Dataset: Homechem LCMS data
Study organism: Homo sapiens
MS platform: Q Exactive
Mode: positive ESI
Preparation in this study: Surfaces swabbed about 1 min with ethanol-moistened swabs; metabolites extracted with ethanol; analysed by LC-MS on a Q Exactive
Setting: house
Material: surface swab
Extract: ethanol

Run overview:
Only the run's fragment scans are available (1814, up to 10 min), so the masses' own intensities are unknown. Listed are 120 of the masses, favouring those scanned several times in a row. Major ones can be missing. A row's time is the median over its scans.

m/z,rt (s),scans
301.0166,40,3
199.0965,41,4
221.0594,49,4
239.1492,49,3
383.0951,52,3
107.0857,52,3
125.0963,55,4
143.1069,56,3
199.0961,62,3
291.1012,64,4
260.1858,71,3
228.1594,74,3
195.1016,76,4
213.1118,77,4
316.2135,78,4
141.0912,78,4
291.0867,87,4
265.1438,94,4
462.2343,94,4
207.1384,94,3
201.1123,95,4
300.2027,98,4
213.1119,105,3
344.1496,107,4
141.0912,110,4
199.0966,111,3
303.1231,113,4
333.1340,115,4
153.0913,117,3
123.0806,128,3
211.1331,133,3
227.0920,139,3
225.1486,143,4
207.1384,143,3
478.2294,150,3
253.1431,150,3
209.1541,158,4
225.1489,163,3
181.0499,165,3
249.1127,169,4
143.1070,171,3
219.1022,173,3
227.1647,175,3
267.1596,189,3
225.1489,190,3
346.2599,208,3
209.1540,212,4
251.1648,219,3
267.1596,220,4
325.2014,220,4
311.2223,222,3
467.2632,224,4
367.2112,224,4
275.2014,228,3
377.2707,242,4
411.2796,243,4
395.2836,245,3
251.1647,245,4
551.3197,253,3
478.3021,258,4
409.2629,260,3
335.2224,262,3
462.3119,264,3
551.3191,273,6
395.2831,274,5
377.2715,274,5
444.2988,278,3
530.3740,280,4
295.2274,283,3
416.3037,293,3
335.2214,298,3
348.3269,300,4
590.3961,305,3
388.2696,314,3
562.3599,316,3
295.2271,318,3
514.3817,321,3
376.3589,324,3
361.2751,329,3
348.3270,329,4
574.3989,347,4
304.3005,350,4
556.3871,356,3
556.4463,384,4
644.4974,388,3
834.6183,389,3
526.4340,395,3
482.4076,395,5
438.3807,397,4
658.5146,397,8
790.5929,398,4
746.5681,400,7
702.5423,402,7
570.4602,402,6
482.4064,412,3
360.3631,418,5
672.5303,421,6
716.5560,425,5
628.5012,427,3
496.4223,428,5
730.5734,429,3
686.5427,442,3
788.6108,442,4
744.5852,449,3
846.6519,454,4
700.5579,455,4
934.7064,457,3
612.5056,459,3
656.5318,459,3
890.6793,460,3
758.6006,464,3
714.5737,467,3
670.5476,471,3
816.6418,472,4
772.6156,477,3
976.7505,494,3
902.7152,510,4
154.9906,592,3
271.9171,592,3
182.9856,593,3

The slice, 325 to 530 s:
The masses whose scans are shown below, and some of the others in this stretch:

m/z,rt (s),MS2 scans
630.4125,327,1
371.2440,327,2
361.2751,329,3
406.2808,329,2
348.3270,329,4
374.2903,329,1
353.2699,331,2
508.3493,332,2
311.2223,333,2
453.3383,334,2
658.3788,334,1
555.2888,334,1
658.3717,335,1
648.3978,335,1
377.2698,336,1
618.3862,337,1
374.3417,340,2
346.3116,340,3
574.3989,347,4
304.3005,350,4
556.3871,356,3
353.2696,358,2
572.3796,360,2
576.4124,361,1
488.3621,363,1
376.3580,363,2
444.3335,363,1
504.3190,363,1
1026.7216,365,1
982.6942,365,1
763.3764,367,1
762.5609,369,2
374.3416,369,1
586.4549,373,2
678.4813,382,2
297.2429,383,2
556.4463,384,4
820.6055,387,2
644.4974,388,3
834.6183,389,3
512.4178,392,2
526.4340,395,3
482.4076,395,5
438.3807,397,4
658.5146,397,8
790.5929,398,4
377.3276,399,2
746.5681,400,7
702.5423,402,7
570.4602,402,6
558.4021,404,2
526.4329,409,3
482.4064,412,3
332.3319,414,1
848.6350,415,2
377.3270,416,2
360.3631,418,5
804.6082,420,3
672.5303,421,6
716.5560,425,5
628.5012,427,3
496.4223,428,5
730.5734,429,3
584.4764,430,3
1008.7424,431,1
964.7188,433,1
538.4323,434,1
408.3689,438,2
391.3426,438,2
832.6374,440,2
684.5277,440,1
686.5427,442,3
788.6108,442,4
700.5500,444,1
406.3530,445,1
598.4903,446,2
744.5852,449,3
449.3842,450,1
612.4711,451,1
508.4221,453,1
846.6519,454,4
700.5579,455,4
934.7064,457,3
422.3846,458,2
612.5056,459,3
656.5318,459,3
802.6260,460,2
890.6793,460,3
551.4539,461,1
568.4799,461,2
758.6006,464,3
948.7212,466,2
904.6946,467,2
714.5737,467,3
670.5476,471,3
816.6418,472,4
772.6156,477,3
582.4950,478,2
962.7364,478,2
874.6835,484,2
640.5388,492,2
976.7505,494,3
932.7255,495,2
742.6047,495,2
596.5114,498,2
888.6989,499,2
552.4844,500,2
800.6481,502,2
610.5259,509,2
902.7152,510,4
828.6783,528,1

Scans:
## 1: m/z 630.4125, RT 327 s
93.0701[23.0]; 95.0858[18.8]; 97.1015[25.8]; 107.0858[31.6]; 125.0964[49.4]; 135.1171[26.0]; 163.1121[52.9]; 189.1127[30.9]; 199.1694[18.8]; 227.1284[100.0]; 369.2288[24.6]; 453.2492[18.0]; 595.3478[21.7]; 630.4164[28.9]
Small ions: 163.1121 C11H15O+, 135.1171 C10H15+, 125.0964 C8H13O+, 107.0858 C8H11+, 97.1015 C7H13+, 95.0858 C7H11+, 93.0701 C7H9+. Candidate ion formulas, none certain: C35H56N3O7+ 0.48; C33H61NO8P+ 0.20.

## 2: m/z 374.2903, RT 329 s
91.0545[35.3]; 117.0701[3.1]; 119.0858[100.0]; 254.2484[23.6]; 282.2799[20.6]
Best ion formula, uncertain: C20H40NO5+. A better scan would help confirm this. (p = 0.66).
Peak assignments:
  91.0545: C7H7+
  119.0858: C9H11+
  254.2484: C16H32NO+
  282.2799: C18H36NO+ (C2H4O4 lost)

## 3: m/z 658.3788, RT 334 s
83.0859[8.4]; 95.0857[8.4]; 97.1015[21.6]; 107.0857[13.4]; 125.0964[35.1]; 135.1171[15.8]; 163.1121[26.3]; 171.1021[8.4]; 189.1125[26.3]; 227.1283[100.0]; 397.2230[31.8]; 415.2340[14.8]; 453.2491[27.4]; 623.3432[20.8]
C33H56NO12+; most likely C33H52O12 as [M+NH4]+. No structure assigned. A better scan would help confirm this. (p = 0.71).
Peak assignments:
  83.0859: C6H11+
  95.0857: C7H11+
  97.1015: C7H13+
  107.0857: C8H11+
  125.0964: C8H13O+
  135.1171: C10H15+
  163.1121: C11H15O+
  171.1021: C9H15O3+
  189.1125: C9H17O4+
  227.1283: C12H19O4+
  397.2230: C21H33O7+
  415.2340: C21H35O8+
  453.2491: C24H37O8+
  623.3432: C33H51O11+ (H2O + NH3 lost)

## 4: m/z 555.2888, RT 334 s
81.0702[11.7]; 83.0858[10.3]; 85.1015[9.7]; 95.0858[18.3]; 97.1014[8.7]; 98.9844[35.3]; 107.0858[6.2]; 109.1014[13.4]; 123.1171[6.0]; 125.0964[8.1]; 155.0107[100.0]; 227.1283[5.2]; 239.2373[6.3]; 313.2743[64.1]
Small ions: 125.0964 C8H13O+, 123.1171 C9H15+, 109.1014 C8H13+, 107.0858 C8H11+, 97.1014 C7H13+, 95.0858 C7H11+, 85.1015 C6H13+, 83.0858 C6H11+, 81.0702 C6H9+. Candidate ion formulas, none certain: C32H44O6P+ 0.28.

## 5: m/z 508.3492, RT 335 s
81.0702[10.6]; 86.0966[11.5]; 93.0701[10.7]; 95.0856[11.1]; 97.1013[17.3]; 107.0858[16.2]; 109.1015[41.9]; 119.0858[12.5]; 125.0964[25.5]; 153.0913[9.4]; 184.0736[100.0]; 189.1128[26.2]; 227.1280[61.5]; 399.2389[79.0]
Small ions: 125.0964 C8H13O+, 119.0858 C9H11+, 109.1015 C8H13+, 107.0858 C8H11+, 97.1013 C7H13+, 95.0856 C7H11+, 93.0701 C7H9+, 86.0966 C5H12N+, 81.0702 C6H9+.

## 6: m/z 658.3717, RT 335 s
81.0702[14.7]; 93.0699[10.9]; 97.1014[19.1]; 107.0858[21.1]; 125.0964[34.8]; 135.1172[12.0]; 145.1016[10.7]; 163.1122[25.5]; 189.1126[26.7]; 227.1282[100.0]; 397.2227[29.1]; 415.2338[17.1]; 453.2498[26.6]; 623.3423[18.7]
Small ions: 163.1122 C11H15O+, 145.1016 C11H13+, 135.1172 C10H15+, 125.0964 C8H13O+, 107.0858 C8H11+, 97.1014 C7H13+, 93.0699 C7H9+, 81.0702 C6H9+. Candidate ion formulas, none certain: C35H52N3O9+ 0.33.

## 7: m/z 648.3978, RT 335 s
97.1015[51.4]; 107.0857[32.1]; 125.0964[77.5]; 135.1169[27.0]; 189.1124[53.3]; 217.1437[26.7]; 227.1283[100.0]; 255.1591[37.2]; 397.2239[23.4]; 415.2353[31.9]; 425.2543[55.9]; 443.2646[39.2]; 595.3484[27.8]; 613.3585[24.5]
Best ion formula, uncertain: C32H58NO12+.
Peak assignments:
  97.1015: C7H13+
  107.0857: C8H11+
  125.0964: C8H13O+
  135.1169: C10H15+
  189.1124: C9H17O4+
  217.1437: C11H21O4+
  227.1283: C12H19O4+
  255.1591: C14H23O4+
  397.2239: C21H33O7+
  425.2543: C23H37O7+
  443.2646: C23H39O8+
  595.3484: C32H51O10+ (2 H2O + NH3 lost)
  613.3585: C32H53O11+ (H2O + NH3 lost)

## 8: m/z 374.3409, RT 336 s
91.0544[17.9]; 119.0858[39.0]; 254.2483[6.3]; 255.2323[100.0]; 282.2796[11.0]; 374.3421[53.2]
Best ion formula, uncertain: C25H44NO+. A better scan would help confirm this.

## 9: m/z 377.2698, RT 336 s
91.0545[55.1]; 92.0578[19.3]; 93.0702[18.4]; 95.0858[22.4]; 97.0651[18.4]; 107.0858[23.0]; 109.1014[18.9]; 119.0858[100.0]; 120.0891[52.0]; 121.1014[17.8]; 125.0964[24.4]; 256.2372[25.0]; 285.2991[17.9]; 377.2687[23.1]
Best ion formula, uncertain: C23H37O4+. (p = 0.81).
Peak assignments:
  91.0545: C7H7+
  93.0702: C7H9+
  95.0858: C7H11+
  97.0651: C6H9O+
  107.0858: C8H11+
  109.1014: C8H13+
  119.0858: C9H11+
  121.1014: C9H13+
  125.0964: C8H13O+
  377.2687: precursor

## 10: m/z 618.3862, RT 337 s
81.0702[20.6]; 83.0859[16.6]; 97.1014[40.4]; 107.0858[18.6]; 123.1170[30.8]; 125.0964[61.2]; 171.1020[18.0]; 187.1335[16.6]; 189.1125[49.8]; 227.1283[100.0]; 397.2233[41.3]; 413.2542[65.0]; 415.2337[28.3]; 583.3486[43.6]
Best ion formula, uncertain: C31H56NO11+.
Peak assignments:
  81.0702: C6H9+
  83.0859: C6H11+
  97.1014: C7H13+
  107.0858: C8H11+
  123.1170: C9H15+
  125.0964: C8H13O+
  171.1020: C9H15O3+
  187.1335: C10H19O3+
  189.1125: C9H17O4+
  227.1283: C12H19O4+
  397.2233: C21H33O7+
  413.2542: C22H37O7+
  415.2337: C21H35O8+
  583.3486: C31H51O10+ (H2O + NH3 lost)

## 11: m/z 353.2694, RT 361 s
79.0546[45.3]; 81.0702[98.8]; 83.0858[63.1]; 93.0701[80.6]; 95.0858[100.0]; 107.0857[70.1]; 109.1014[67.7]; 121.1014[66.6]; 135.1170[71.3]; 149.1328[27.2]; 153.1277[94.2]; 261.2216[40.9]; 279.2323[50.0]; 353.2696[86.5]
A weak lead: MG 18:2;O, C21H38O5, [M+H-H2O]+. (p = 0.51).
Peak assignments:
  79.0546: C6H7+
  81.0702: C6H9+
  83.0858: C6H11+
  93.0701: C7H9+
  95.0858: C7H11+
  107.0857: C8H11+
  109.1014: C8H13+
  121.1014: C9H13+
  135.1170: C10H15+
  149.1328: C11H17+
  153.1277: C10H17O+
  261.2216: C18H29O+ (C3H8O3 lost)
  279.2323: C18H31O2+ (C3H6O2 lost)
  353.2696: precursor

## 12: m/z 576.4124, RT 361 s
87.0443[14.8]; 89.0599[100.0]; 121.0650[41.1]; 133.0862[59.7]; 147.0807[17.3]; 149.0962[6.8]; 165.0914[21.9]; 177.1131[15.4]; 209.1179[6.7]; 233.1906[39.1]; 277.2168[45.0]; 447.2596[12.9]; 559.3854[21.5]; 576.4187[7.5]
Tentatively Anapoe-X-114, CC(C)(C)CC(C)(C)c1ccc(OCCOCCOCCOCCOCCOCCOCCOCCO)cc1 (C30H54O9, [M+NH4]+). (p = 0.53).
Ranked candidates for C30H54O9 [M+NH4]+:
  0.53 Anapoe-X-114, CC(C)(C)CC(C)(C)c1ccc(OCCOCCOCCOCCOCCOCCOCCOCCO)cc1
  0.11 CCCCCCCCc1ccc(OCCOCCOCCOCCOCCOCCOCCOCCO)cc1
  0.36 something else
Peak assignments:
  87.0443: C4H7O2+
  89.0599: C4H9O2+
  121.0650: C8H9O+
  133.0862: C6H13O3+
  147.0807: C10H11O+
  149.0962: C10H13O+
  165.0914: C10H13O2+
  177.1131: C8H17O4+
  209.1179: C12H17O3+
  233.1906: C16H25O+
  277.2168: C18H29O2+
  447.2596: C22H39O9+
  559.3854: C30H55O9+ (NH3 lost)

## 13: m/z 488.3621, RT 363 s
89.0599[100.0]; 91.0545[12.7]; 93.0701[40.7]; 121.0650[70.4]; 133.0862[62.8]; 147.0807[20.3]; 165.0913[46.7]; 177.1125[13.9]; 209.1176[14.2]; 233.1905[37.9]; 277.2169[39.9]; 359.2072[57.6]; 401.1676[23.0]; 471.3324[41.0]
Tentatively CC(C)(C)CC(C)(C)c1ccc(OCCOCCOCCOCCOCCOCCO)cc1 (C26H46O7, [M+NH4]+). (p = 0.51). Class: Benzene and substituted derivatives.
Ranked candidates for C26H46O7 [M+NH4]+:
  0.51 CC(C)(C)CC(C)(C)c1ccc(OCCOCCOCCOCCOCCOCCO)cc1
  0.49 something else
Peak assignments:
  91.0545: C7H7+
  93.0701: C7H9+
  121.0650: C8H9O+
  147.0807: C10H11O+
  165.0913: C10H13O2+
  209.1176: C12H17O3+
  233.1905: C16H25O+
  359.2072: C18H31O7+
  471.3324: C26H47O7+ (NH3 lost)

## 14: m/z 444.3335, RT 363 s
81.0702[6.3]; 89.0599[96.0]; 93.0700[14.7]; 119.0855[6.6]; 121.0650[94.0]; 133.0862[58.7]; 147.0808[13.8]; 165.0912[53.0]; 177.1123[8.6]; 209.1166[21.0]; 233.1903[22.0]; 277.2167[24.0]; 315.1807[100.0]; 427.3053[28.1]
[M+NH4]+ of C24H42O6, probably CC(C)(C)CC(C)(C)c1ccc(OCCOCCOCCOCCOCCO)cc1. (p = 0.75). Class: Benzene and substituted derivatives.
Ranked candidates for C24H42O6 [M+NH4]+:
  0.75 CC(C)(C)CC(C)(C)c1ccc(OCCOCCOCCOCCOCCO)cc1
  0.25 something else
Peak assignments:
  81.0702: C6H9+
  93.0700: C7H9+
  119.0855: C9H11+
  121.0650: C8H9O+
  147.0808: C10H11O+
  165.0912: C10H13O2+
  233.1903: C16H25O+
  315.1807: C16H27O6+
  427.3053: C24H43O6+ (NH3 lost)

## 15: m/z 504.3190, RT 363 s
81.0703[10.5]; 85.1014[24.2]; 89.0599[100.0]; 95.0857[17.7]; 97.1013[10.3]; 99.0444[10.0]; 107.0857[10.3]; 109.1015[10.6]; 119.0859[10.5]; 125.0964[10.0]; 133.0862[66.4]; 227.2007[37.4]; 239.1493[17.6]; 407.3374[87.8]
Best ion formula, uncertain: C22H50NO9S+. A better scan would help confirm this. (p = 0.72).
Ranked candidates for C22H46O9S [M+NH4]+:
  0.46 C12-alkyl-5-ethoxy-sulfate, CCCCCCCCCCCCOCCOCCOCCOCCOCCOS(=O)(=O)O
  0.54 something else
Peak assignments:
  81.0703: C6H9+
  85.1014: C6H13+
  89.0599: C4H9O2+
  95.0857: C7H11+
  97.1013: C7H13+
  99.0444: C5H7O2+
  107.0857: C8H11+
  109.1015: C8H13+
  119.0859: C9H11+
  125.0964: C8H13O+
  133.0862: C6H13O3+
  227.2007: C14H27O2+
  239.1493: C10H23O6+
  407.3374: C22H47O6+ (H3NO3S lost)

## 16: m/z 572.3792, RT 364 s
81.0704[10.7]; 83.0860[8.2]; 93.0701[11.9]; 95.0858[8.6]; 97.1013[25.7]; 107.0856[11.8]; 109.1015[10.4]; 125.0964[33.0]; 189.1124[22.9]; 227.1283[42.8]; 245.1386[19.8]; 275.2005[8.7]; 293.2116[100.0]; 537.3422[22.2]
C30H54NO9+; most likely C30H50O9 as [M+NH4]+. No structure assigned. (p = 0.81).
Peak assignments:
  81.0704: C6H9+
  83.0860: C6H11+
  93.0701: C7H9+
  95.0858: C7H11+
  97.1013: C7H13+
  107.0856: C8H11+
  109.1015: C8H13+
  125.0964: C8H13O+
  189.1124: C9H17O4+
  227.1283: C12H19O4+
  245.1386: C12H21O5+
  275.2005: C18H27O2+
  293.2116: C18H29O3+
  537.3422: C30H49O8+ (H2O + NH3 lost)

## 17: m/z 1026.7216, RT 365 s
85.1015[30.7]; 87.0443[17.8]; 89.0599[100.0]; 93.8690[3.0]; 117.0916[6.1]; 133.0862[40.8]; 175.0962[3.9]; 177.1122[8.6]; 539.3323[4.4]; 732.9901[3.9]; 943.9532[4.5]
Best ion formula, uncertain: C49H104NO20+. (p = 0.70).
Ranked candidates for C49H100O20 [M+NH4]+:
  0.45 CCCCCCCCCCCOCCOCCOCCOCCOCCOCCOCCOCCOCCOCCOCCOCCOCCOCCOCCOCCOCCOCCOCCO
  0.55 something else
Peak assignments:
  85.1015: C6H13+
  87.0443: C4H7O2+
  89.0599: C4H9O2+
  117.0916: C6H13O2+
  133.0862: C6H13O3+
  177.1122: C8H17O4+

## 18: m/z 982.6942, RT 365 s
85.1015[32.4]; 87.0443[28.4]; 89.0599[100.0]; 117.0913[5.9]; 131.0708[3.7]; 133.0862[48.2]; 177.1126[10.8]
C47H100NO19+; most likely C47H96O19 as [M+NH4]+. No structure assigned. (p = 0.88).
Ranked candidates for C47H96O19 [M+NH4]+:
  0.44 CCCCCCCCCCCOCCOCCOCCOCCOCCOCCOCCOCCOCCOCCOCCOCCOCCOCCOCCOCCOCCOCCO
  0.56 something else
Peak assignments:
  85.1015: C6H13+
  87.0443: C4H7O2+
  89.0599: C4H9O2+
  117.0913: C6H13O2+
  133.0862: C6H13O3+
  177.1126: C8H17O4+

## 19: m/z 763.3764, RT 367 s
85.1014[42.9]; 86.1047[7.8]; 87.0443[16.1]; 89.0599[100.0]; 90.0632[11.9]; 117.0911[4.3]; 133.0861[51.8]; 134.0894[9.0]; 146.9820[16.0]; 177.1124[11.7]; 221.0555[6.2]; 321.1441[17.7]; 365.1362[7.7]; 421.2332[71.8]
Small ions: 133.0861 C6H13O3+, 89.0599 C4H9O2+, 87.0443 C4H7O2+, 85.1014 C6H13+. Commonly read as 133.0861 (polyethylene glycol unit), 89.0599 (polyethylene glycol unit), though other structures fit.

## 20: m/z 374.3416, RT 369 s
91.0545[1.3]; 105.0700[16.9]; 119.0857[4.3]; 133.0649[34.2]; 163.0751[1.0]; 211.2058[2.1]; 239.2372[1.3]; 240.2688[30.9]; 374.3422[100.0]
C25H44NO+; most likely C25H44NO as [M]+. No structure assigned. (p = 0.80).
Ranked candidates for C25H44NO [M]+:
  0.20 CCCCCCCCCCCCCC[N+](C)(C)Cc1ccc(C(C)=O)cc1 (in silico)
  0.80 something else
Peak assignments:
  105.0700: C8H9+
  119.0857: C9H11+
  133.0649: C9H9O+
  211.2058: C14H27O+
  240.2688: C16H34N+
  374.3422: precursor

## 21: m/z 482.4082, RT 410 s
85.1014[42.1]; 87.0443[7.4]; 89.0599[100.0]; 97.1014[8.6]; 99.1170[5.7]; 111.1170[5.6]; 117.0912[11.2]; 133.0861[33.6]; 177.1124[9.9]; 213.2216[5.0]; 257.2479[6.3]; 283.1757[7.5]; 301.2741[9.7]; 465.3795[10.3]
C25H56NO7+; most likely C25H52O7 as [M+NH4]+. No structure assigned. (p = 0.96). Class: Organooxygen compounds.
Peak assignments:
  85.1014: C6H13+
  87.0443: C4H7O2+
  97.1014: C7H13+
  99.1170: C7H15+
  111.1170: C8H15+
  117.0912: C6H13O2+
  213.2216: C14H29O+
  257.2479: C16H33O2+
  283.1757: C12H27O7+
  465.3795: C25H53O7+ (NH3 lost)

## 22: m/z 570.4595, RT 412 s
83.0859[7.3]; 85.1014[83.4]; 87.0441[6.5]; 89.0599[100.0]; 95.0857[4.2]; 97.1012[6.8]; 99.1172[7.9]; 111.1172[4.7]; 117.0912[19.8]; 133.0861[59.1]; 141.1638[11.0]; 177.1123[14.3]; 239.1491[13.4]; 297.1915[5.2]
C29H64NO9+; most likely C29H60O9 as [M+NH4]+. No structure assigned. (p = 0.97). Class: Organooxygen compounds.
Ranked candidates for C29H60O9 [M+NH4]+:
  0.21 CCCCCCCCCCOCC(C)OCC(C)OCC(C)OCCOCCOCCOCCOCCO (in silico)
  0.79 something else
Peak assignments:
  83.0859: C6H11+
  85.1014: C6H13+
  87.0441: C4H7O2+
  89.0599: C4H9O2+
  95.0857: C7H11+
  97.1012: C7H13+
  99.1172: C7H15+
  111.1172: C8H15+
  117.0912: C6H13O2+
  133.0861: C6H13O3+
  141.1638: C10H21+
  177.1123: C8H17O4+
  239.1491: C10H23O6+
  297.1915: C13H29O7+

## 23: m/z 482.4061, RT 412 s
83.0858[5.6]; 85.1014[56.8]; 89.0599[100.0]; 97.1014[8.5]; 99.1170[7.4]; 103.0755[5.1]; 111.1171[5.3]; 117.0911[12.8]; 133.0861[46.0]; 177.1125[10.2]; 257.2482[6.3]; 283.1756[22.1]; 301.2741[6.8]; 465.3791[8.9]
C25H56NO7+; most likely C25H52O7 as [M+NH4]+. No structure assigned. (p = 0.96). Class: Organooxygen compounds.
Peak assignments:
  83.0858: C6H11+
  85.1014: C6H13+
  97.1014: C7H13+
  99.1170: C7H15+
  103.0755: C5H11O2+
  111.1171: C8H15+
  117.0911: C6H13O2+
  257.2482: C16H33O2+
  283.1756: C12H27O7+
  465.3791: C25H53O7+ (NH3 lost)

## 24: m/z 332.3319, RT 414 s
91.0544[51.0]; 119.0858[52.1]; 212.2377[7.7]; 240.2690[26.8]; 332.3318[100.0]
Best ion formula, uncertain: C23H42N+. (p = 0.79).
Peak assignments:
  91.0544: C7H7+
  119.0858: C9H11+
  212.2377: C14H30N+
  240.2690: C16H34N+ (C7H8 lost)
  332.3318: precursor

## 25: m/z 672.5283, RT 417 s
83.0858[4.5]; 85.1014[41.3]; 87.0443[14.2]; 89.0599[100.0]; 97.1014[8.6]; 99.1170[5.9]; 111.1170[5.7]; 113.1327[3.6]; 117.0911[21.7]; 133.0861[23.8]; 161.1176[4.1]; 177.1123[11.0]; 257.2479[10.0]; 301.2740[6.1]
C34H74NO11+; most likely C34H70O11 as [M+NH4]+. No structure assigned. (p = 0.96). Class: Organooxygen compounds.
Peak assignments:
  83.0858: C6H11+
  85.1014: C6H13+
  87.0443: C4H7O2+
  89.0599: C4H9O2+
  97.1014: C7H13+
  99.1170: C7H15+
  111.1170: C8H15+
  117.0911: C6H13O2+
  133.0861: C6H13O3+
  161.1176: C8H17O3+
  177.1123: C8H17O4+
  257.2479: C16H33O2+
  301.2740: C18H37O3+

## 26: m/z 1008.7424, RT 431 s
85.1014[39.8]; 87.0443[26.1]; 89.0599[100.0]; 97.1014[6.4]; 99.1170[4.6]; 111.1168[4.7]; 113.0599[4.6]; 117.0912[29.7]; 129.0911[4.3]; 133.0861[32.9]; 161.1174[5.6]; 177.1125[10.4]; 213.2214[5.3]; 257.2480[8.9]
C50H106NO18+; most likely C50H102O18 as [M+NH4]+. No structure assigned. (p = 0.91).
Ranked candidates for C50H102O18 [M+NH4]+:
  0.53 CCCCCCCCCCCCCCCCOCCOCCOCCOCCOCCOCCOCCOCCOCCOCCOCCOCCOCCOCCOCCOCCOCCO
  0.47 something else
Peak assignments:
  85.1014: C6H13+
  87.0443: C4H7O2+
  89.0599: C4H9O2+
  97.1014: C7H13+
  99.1170: C7H15+
  111.1168: C8H15+
  113.0599: C6H9O2+
  117.0912: C6H13O2+
  129.0911: C7H13O2+
  133.0861: C6H13O3+
  161.1174: C8H17O3+
  177.1125: C8H17O4+
  213.2214: C14H29O+
  257.2480: C16H33O2+

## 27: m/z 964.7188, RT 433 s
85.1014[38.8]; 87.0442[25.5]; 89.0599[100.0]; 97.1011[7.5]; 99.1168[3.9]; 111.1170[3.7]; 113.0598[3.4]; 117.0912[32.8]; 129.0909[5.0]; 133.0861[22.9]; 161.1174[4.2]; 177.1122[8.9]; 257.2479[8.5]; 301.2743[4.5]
C48H102NO17+; most likely C48H98O17 as [M+NH4]+. No structure assigned. (p = 0.92).
Peak assignments:
  85.1014: C6H13+
  87.0442: C4H7O2+
  89.0599: C4H9O2+
  97.1011: C7H13+
  117.0912: C6H13O2+
  129.0909: C7H13O2+
  133.0861: C6H13O3+
  161.1174: C8H17O3+
  177.1122: C8H17O4+
  257.2479: C16H33O2+
  301.2743: C18H37O3+

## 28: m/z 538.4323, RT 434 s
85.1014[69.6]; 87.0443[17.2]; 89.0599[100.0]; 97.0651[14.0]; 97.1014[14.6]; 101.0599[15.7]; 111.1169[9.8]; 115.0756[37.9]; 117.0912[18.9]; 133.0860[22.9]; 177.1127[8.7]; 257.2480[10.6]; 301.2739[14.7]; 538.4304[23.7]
C28H60NO8+; most likely C28H56O8 as [M+NH4]+. No structure assigned. (p = 0.92).
Peak assignments:
  85.1014: C6H13+
  87.0443: C4H7O2+
  97.0651: C6H9O+
  97.1014: C7H13+
  101.0599: C5H9O2+
  111.1169: C8H15+
  115.0756: C6H11O2+
  117.0912: C6H13O2+
  257.2480: C16H33O2+
  301.2739: C18H37O3+
  538.4304: precursor

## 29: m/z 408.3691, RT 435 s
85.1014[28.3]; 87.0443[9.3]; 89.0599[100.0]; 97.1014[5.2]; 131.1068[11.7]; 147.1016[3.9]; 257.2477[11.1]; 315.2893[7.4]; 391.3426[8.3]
C22H50NO5+; most likely C22H46O5 as [M+NH4]+. No structure assigned. (p = 0.99). Class: Organooxygen compounds.
Ranked candidates for C22H46O5 [M+NH4]+:
  0.05 CCCCCCCCCCCCOCCOCCOCC(C)OCC(C)O (in silico)
  0.05 2-[2-[2-(2-tetradecoxyethoxy)ethoxy]ethoxy]ethanol, CCCCCCCCCCCCCCOCCOCCOCCOCCO
  0.90 something else
Peak assignments:
  85.1014: C6H13+
  87.0443: C4H7O2+
  97.1014: C7H13+
  131.1068: C7H15O2+
  315.2893: C19H39O3+
  391.3426: C22H47O5+ (NH3 lost)

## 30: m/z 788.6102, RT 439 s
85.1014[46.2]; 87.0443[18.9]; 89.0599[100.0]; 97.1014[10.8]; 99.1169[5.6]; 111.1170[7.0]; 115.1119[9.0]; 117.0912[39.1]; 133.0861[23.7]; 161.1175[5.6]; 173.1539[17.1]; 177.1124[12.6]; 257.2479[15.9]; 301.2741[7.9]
C40H86NO13+; most likely C40H82O13 as [M+NH4]+. No structure assigned. (p = 0.94). Class: Organooxygen compounds.
Peak assignments:
  85.1014: C6H13+
  87.0443: C4H7O2+
  89.0599: C4H9O2+
  97.1014: C7H13+
  99.1169: C7H15+
  111.1170: C8H15+
  115.1119: C7H15O+
  117.0912: C6H13O2+
  133.0861: C6H13O3+
  161.1175: C8H17O3+
  173.1539: C10H21O2+
  177.1124: C8H17O4+
  257.2479: C16H33O2+
  301.2741: C18H37O3+

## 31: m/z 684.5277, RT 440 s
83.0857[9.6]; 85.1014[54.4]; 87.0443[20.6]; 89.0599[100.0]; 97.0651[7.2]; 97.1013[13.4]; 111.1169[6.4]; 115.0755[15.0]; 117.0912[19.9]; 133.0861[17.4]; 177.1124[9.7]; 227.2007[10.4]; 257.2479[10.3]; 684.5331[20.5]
C35H74NO11+; most likely C35H70O11 as [M+NH4]+. No structure assigned. (p = 0.94).
Ranked candidates for C35H70O11 [M+NH4]+:
  0.44 C=CCOCCOCCOCCOCCOCCOCCOCCOCCOCCOCCOCCCCCCCCCCCC
  0.05 CCCCCCCCCCCCOCCOCCOCCOCCOCCOCCOCCOCCOCCOC1CCCCO1
  0.04 CCCCCCCCCCCCOCCOCCOCCOCCOCCOCCOCCOCCOCCC(=O)OC(C)(C)C
  0.47 something else
Peak assignments:
  83.0857: C6H11+
  85.1014: C6H13+
  87.0443: C4H7O2+
  89.0599: C4H9O2+
  97.0651: C6H9O+
  97.1013: C7H13+
  111.1169: C8H15+
  115.0755: C6H11O2+
  117.0912: C6H13O2+
  133.0861: C6H13O3+
  177.1124: C8H17O4+
  227.2007: C14H27O2+
  257.2479: C16H33O2+
  684.5331: precursor

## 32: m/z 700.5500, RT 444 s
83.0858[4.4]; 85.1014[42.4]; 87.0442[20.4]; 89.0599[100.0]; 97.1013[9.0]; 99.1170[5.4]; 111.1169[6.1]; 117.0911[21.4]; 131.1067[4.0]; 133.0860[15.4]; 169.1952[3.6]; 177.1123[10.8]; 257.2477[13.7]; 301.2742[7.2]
Small ions: 133.0860 C6H13O3+, 117.0911 C6H13O2+, 111.1169 C8H15+, 99.1170 C7H15+, 97.1013 C7H13+, 89.0599 C4H9O2+, 87.0442 C4H7O2+, 85.1014 C6H13+. Commonly read as 133.0860 (polyethylene glycol unit), 89.0599 (polyethylene glycol unit), though other structures fit.

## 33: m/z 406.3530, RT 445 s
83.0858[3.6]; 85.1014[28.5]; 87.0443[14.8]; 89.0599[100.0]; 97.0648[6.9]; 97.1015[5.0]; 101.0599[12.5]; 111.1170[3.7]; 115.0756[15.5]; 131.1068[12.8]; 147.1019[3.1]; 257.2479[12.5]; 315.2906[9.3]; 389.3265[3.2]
C22H48NO5+; most likely C22H44O5 as [M+NH4]+. No structure assigned. (p = 0.97).
Peak assignments:
  85.1014: C6H13+
  87.0443: C4H7O2+
  97.0648: C6H9O+
  97.1015: C7H13+
  101.0599: C5H9O2+
  115.0756: C6H11O2+
  131.1068: C7H15O2+
  257.2479: C16H33O2+
  315.2906: C19H39O3+ (C3H9NO2 lost)

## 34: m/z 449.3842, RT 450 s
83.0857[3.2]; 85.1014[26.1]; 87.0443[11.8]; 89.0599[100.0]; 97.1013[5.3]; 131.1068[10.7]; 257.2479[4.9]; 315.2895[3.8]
C25H53O6+; most likely C25H52O6 as [M+H]+. No structure assigned. (p = 0.91).
Peak assignments:
  85.1014: C6H13+
  87.0443: C4H7O2+
  97.1013: C7H13+
  131.1068: C7H15O2+
  257.2479: C16H33O2+

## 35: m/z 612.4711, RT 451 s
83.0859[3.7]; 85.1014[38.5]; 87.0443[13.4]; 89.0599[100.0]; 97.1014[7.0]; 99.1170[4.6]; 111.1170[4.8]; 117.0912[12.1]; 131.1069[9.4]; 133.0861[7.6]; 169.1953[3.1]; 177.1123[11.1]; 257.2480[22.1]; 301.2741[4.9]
Level 3: related to the [M+NH4]+ ion of Polidocanol, CCCCCCCCCCCCOCCOCCOCCOCCOCCOCCOCCOCCOCCO, with +C (+12.0000 Da). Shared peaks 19, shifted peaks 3. Formula C31H62O10, [M+NH4]+. The link is tentative.
Peak assignments:
  83.0859: C6H11+
  85.1014: C6H13+
  87.0443: C4H7O2+
  89.0599: C4H9O2+
  97.1014: C7H13+
  99.1170: C7H15+
  111.1170: C8H15+
  117.0912: C6H13O2+
  133.0861: C6H13O3+
  169.1953: C12H25+
  177.1123: C8H17O4+
  257.2480: C16H33O2+
  301.2741: C18H37O3+

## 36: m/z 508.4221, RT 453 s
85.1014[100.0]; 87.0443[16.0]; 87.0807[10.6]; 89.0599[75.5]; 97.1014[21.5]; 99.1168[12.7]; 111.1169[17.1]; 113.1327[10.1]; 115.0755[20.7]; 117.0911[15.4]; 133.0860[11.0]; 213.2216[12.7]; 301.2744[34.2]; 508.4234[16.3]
Formula C27H54O7 ([M+NH4]+), rings plus double bonds: 1. No structure assigned.
Peak assignments:
  85.1014: C6H13+
  87.0443: C4H7O2+
  87.0807: C5H11O+
  97.1014: C7H13+
  99.1168: C7H15+
  111.1169: C8H15+
  113.1327: C8H17+
  115.0755: C6H11O2+
  117.0911: C6H13O2+
  213.2216: C14H29O+
  301.2744: C18H37O3+
  508.4234: precursor

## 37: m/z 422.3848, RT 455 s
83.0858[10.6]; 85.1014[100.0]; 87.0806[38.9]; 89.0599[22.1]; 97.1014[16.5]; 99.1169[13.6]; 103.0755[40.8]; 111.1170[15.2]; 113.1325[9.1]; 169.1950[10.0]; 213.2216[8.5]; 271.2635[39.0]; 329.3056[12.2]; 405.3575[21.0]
C23H52NO5+; most likely C23H48O5 as [M+NH4]+. No structure assigned. (p = 0.95). Class: Organooxygen compounds.
Ranked candidates for C23H48O5 [M+NH4]+:
  0.17 CCCCCCCCCCCCOCCOCC(C)OCC(C)OCC(C)O (in silico)
  0.83 something else
Peak assignments:
  83.0858: C6H11+
  85.1014: C6H13+
  87.0806: C5H11O+
  97.1014: C7H13+
  99.1169: C7H15+
  103.0755: C5H11O2+
  111.1170: C8H15+
  113.1325: C8H17+
  169.1950: C12H25+
  213.2216: C14H29O+
  329.3056: C20H41O3+
  405.3575: C23H49O5+ (NH3 lost)

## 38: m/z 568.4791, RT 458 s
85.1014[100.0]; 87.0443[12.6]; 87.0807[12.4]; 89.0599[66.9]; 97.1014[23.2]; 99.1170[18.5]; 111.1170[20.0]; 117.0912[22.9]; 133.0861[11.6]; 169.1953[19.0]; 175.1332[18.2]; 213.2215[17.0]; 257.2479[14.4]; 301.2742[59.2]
[M+NH4]+ of C30H62O8; a weak lead is CCCCCCCCCCCCOCC(C)OCC(C)OCC(C)OCC(C)OCCOCCOCCO or something close to it. (p = 0.52). Class: Organooxygen compounds.
Peak assignments:
  85.1014: C6H13+
  87.0443: C4H7O2+
  87.0807: C5H11O+
  97.1014: C7H13+
  99.1170: C7H15+
  111.1170: C8H15+
  117.0912: C6H13O2+
  169.1953: C12H25+
  175.1332: C9H19O3+
  213.2215: C14H29O+
  257.2479: C16H33O2+
  301.2742: C18H37O3+

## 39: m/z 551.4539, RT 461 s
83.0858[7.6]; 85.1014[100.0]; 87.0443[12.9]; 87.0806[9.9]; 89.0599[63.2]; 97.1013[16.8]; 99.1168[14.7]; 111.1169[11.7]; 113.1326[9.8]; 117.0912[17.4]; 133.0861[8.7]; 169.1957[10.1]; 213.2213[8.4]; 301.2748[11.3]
Elutes with scan 38, and the two masses fit one molecule, C30H62O8, as [M+NH4]+ there and [M+H]+ here. That would make the ion C30H63O8+.
Peak assignments:
  83.0858: C6H11+
  85.1014: C6H13+
  87.0443: C4H7O2+
  87.0806: C5H11O+
  97.1013: C7H13+
  99.1168: C7H15+
  111.1169: C8H15+
  113.1326: C8H17+
  117.0912: C6H13O2+
  169.1957: C12H25+
  213.2213: C14H29O+
  301.2748: C18H37O3+

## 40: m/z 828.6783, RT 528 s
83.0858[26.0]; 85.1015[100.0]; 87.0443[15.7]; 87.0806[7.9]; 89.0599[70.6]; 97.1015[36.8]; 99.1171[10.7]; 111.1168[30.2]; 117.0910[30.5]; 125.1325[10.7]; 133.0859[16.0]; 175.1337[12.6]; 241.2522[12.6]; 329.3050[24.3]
C44H94NO12+; most likely C44H90O12 as [M+NH4]+. No structure assigned. (p = 0.71).
Peak assignments:
  83.0858: C6H11+
  85.1015: C6H13+
  87.0443: C4H7O2+
  87.0806: C5H11O+
  97.1015: C7H13+
  99.1171: C7H15+
  111.1168: C8H15+
  117.0910: C6H13O2+
  125.1325: C9H17+
  175.1337: C9H19O3+
  241.2522: C16H33O+
  329.3050: C20H41O3+

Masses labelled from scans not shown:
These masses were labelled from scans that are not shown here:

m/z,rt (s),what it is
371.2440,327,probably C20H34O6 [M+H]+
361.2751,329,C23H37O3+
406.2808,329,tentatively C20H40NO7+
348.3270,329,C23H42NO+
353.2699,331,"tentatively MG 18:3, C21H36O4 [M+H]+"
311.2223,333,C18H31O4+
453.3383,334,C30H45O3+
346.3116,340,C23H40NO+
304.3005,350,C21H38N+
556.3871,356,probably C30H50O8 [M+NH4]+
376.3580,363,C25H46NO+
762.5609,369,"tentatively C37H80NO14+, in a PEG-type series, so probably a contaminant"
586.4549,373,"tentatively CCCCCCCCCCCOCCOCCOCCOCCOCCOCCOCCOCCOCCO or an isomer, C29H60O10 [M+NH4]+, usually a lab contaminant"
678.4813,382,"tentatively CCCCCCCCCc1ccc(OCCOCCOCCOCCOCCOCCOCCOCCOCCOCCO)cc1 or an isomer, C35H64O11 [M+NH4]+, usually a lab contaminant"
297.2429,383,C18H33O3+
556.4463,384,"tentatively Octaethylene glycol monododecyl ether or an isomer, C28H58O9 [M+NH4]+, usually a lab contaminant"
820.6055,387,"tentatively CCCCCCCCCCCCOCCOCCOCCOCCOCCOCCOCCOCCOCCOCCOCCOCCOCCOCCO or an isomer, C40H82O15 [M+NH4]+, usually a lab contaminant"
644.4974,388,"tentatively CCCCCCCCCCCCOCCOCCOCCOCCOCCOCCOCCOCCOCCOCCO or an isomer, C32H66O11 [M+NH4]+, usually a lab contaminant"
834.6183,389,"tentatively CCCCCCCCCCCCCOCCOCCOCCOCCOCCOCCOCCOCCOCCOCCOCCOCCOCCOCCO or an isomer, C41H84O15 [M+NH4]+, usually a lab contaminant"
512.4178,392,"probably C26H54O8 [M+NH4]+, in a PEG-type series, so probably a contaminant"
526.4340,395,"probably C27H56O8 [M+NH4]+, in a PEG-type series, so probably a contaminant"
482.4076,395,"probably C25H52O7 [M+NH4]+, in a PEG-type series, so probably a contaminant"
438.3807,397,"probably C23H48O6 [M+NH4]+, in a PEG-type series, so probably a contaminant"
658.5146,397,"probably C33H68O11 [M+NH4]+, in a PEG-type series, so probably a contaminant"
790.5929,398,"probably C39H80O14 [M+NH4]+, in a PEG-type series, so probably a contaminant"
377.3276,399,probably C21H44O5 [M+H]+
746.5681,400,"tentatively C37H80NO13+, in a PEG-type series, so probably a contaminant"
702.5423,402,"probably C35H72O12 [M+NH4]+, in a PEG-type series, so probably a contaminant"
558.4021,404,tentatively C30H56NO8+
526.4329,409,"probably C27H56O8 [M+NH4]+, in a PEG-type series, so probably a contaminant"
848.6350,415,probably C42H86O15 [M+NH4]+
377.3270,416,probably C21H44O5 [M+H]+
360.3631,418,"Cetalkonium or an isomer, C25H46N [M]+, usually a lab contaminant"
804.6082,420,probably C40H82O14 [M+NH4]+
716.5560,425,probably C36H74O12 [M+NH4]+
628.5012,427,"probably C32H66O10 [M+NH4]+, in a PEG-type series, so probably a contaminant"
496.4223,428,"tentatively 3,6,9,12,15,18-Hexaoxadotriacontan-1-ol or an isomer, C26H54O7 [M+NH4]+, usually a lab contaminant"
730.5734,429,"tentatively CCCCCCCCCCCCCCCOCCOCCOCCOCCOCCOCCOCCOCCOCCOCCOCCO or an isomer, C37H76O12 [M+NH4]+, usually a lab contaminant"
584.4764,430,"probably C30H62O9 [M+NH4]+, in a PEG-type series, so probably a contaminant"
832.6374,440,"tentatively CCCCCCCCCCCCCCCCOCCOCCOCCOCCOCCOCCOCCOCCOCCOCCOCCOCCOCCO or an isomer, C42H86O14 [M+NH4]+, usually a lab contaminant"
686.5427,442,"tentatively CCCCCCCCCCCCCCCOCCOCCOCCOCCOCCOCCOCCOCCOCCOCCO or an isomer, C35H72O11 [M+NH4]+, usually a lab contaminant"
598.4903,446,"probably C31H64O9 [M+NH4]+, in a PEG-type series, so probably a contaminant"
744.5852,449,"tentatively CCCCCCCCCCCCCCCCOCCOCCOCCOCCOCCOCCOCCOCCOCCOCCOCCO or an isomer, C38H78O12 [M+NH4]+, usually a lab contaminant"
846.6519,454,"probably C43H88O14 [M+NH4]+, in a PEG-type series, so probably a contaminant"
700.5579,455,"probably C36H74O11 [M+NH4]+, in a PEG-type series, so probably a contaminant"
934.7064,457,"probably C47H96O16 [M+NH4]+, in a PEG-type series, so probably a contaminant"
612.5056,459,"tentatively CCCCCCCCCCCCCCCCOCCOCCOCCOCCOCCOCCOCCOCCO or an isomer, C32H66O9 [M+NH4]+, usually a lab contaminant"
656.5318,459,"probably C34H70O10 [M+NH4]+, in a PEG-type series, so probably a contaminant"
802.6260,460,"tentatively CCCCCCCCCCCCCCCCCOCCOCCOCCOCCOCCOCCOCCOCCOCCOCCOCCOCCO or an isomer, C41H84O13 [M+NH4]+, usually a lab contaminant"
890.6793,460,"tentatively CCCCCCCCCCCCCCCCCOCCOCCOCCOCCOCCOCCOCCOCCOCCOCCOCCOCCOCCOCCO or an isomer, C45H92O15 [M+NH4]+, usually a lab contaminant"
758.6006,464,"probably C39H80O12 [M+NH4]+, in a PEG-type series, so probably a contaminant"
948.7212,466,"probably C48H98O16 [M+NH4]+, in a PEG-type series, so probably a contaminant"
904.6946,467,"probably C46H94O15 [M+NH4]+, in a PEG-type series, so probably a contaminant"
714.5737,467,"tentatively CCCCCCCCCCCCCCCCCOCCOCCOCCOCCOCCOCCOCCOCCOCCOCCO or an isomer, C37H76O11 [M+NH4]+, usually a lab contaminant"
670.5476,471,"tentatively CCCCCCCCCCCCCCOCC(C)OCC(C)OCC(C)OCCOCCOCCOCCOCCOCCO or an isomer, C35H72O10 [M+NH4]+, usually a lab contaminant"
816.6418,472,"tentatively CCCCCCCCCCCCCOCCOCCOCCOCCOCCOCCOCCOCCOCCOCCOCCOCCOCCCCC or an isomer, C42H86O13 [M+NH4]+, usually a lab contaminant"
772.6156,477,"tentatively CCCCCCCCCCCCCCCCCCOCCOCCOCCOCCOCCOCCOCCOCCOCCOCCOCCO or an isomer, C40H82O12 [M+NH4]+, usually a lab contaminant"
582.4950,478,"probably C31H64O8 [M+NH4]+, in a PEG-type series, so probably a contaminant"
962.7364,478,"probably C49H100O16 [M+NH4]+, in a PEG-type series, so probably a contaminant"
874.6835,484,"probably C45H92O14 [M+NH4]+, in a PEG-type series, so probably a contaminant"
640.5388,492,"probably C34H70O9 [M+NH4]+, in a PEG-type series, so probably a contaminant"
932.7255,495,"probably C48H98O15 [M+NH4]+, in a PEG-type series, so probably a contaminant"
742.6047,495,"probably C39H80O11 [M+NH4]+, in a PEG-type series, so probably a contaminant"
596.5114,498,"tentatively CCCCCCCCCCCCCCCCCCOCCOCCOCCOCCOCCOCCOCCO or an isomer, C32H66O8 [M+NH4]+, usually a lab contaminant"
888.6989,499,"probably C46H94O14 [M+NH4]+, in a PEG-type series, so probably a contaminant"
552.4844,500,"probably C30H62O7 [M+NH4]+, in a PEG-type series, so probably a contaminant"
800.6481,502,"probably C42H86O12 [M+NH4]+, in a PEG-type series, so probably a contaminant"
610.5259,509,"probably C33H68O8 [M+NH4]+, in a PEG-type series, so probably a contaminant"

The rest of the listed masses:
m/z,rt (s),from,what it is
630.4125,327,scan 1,not assigned
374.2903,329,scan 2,tentatively C20H40NO5+
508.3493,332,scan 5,not assigned
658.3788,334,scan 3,probably C33H52O12 [M+NH4]+
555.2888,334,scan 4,not assigned
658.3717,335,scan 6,not assigned
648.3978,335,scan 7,tentatively C32H58NO12+
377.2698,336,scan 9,tentatively C23H37O4+
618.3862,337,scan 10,tentatively C31H56NO11+
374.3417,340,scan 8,tentatively C25H44NO+
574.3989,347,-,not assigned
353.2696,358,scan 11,"tentatively MG 18:2;O, C21H38O5 [M+H-H2O]+"
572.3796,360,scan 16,probably C30H50O9 [M+NH4]+
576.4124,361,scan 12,"tentatively Anapoe-X-114, C30H54O9 [M+NH4]+, usually a lab contaminant"
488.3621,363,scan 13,"tentatively CC(C)(C)CC(C)(C)c1ccc(OCCOCCOCCOCCOCCOCCO)cc1, C26H46O7 [M+NH4]+, usually a lab contaminant"
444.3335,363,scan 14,"likely CC(C)(C)CC(C)(C)c1ccc(OCCOCCOCCOCCOCCO)cc1, C24H42O6 [M+NH4]+, usually a lab contaminant"
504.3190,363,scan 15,tentatively C22H50NO9S+
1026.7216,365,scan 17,tentatively C49H104NO20+
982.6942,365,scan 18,probably C47H96O19 [M+NH4]+
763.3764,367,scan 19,not assigned
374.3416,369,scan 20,probably C25H44NO [M]+
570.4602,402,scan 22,"probably C29H60O9 [M+NH4]+, in a PEG-type series, so probably a contaminant"
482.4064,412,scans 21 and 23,"probably C25H52O7 [M+NH4]+, in a PEG-type series, so probably a contaminant"
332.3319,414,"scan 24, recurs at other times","tentatively C23H42N+ (perhaps background, or a peak's tail)"
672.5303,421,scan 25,probably C34H70O11 [M+NH4]+
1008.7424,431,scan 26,"probably C50H102O18 [M+NH4]+, in a PEG-type series, so probably a contaminant"
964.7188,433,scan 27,"probably C48H98O17 [M+NH4]+, in a PEG-type series, so probably a contaminant"
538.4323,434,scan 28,probably C28H56O8 [M+NH4]+
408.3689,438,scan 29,"probably C22H46O5 [M+NH4]+, in a PEG-type series, so probably a contaminant"
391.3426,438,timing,"probably [M+H]+ of the molecule that gives 408.3689 (C22H46O5), in a PEG-type series, so probably a contaminant"
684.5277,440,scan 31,probably C35H70O11 [M+NH4]+
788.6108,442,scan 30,"probably C40H82O13 [M+NH4]+, in a PEG-type series, so probably a contaminant"
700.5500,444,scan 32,not assigned
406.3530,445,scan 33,probably C22H44O5 [M+NH4]+
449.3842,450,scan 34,probably C25H52O6 [M+H]+
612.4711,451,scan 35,probably C31H62O10 [M+NH4]+
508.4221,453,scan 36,probably C27H54O7 [M+NH4]+
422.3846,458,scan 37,"probably C23H48O5 [M+NH4]+, in a PEG-type series, so probably a contaminant"
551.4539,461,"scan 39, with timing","probably [M+H]+ of the molecule that gives 568.4799 (C30H62O8), usually a lab contaminant"
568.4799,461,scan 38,"tentatively CCCCCCCCCCCCOCC(C)OCC(C)OCC(C)OCC(C)OCCOCCOCCO or an isomer, C30H62O8 [M+NH4]+, usually a lab contaminant"
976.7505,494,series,"likely a PEG-type polymer or detergent, one of a series 44.026 Da apart in neutral mass"
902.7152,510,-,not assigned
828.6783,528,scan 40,probably C44H90O12 [M+NH4]+

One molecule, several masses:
- At 438 s, 2 masses probably come from one molecule, C22H46O5, in a PEG-type series, so probably a contaminant: 408.3689 [M+NH4]+ and 391.3426 [M+H]+.
- At 461 s, 2 masses probably come from one molecule, tentatively CCCCCCCCCCCCOCC(C)OCC(C)OCC(C)OCC(C)OCCOCCOCCO or an isomer (C30H62O8), usually a lab contaminant: 568.4799 [M+NH4]+ and 551.4539 [M+H]+.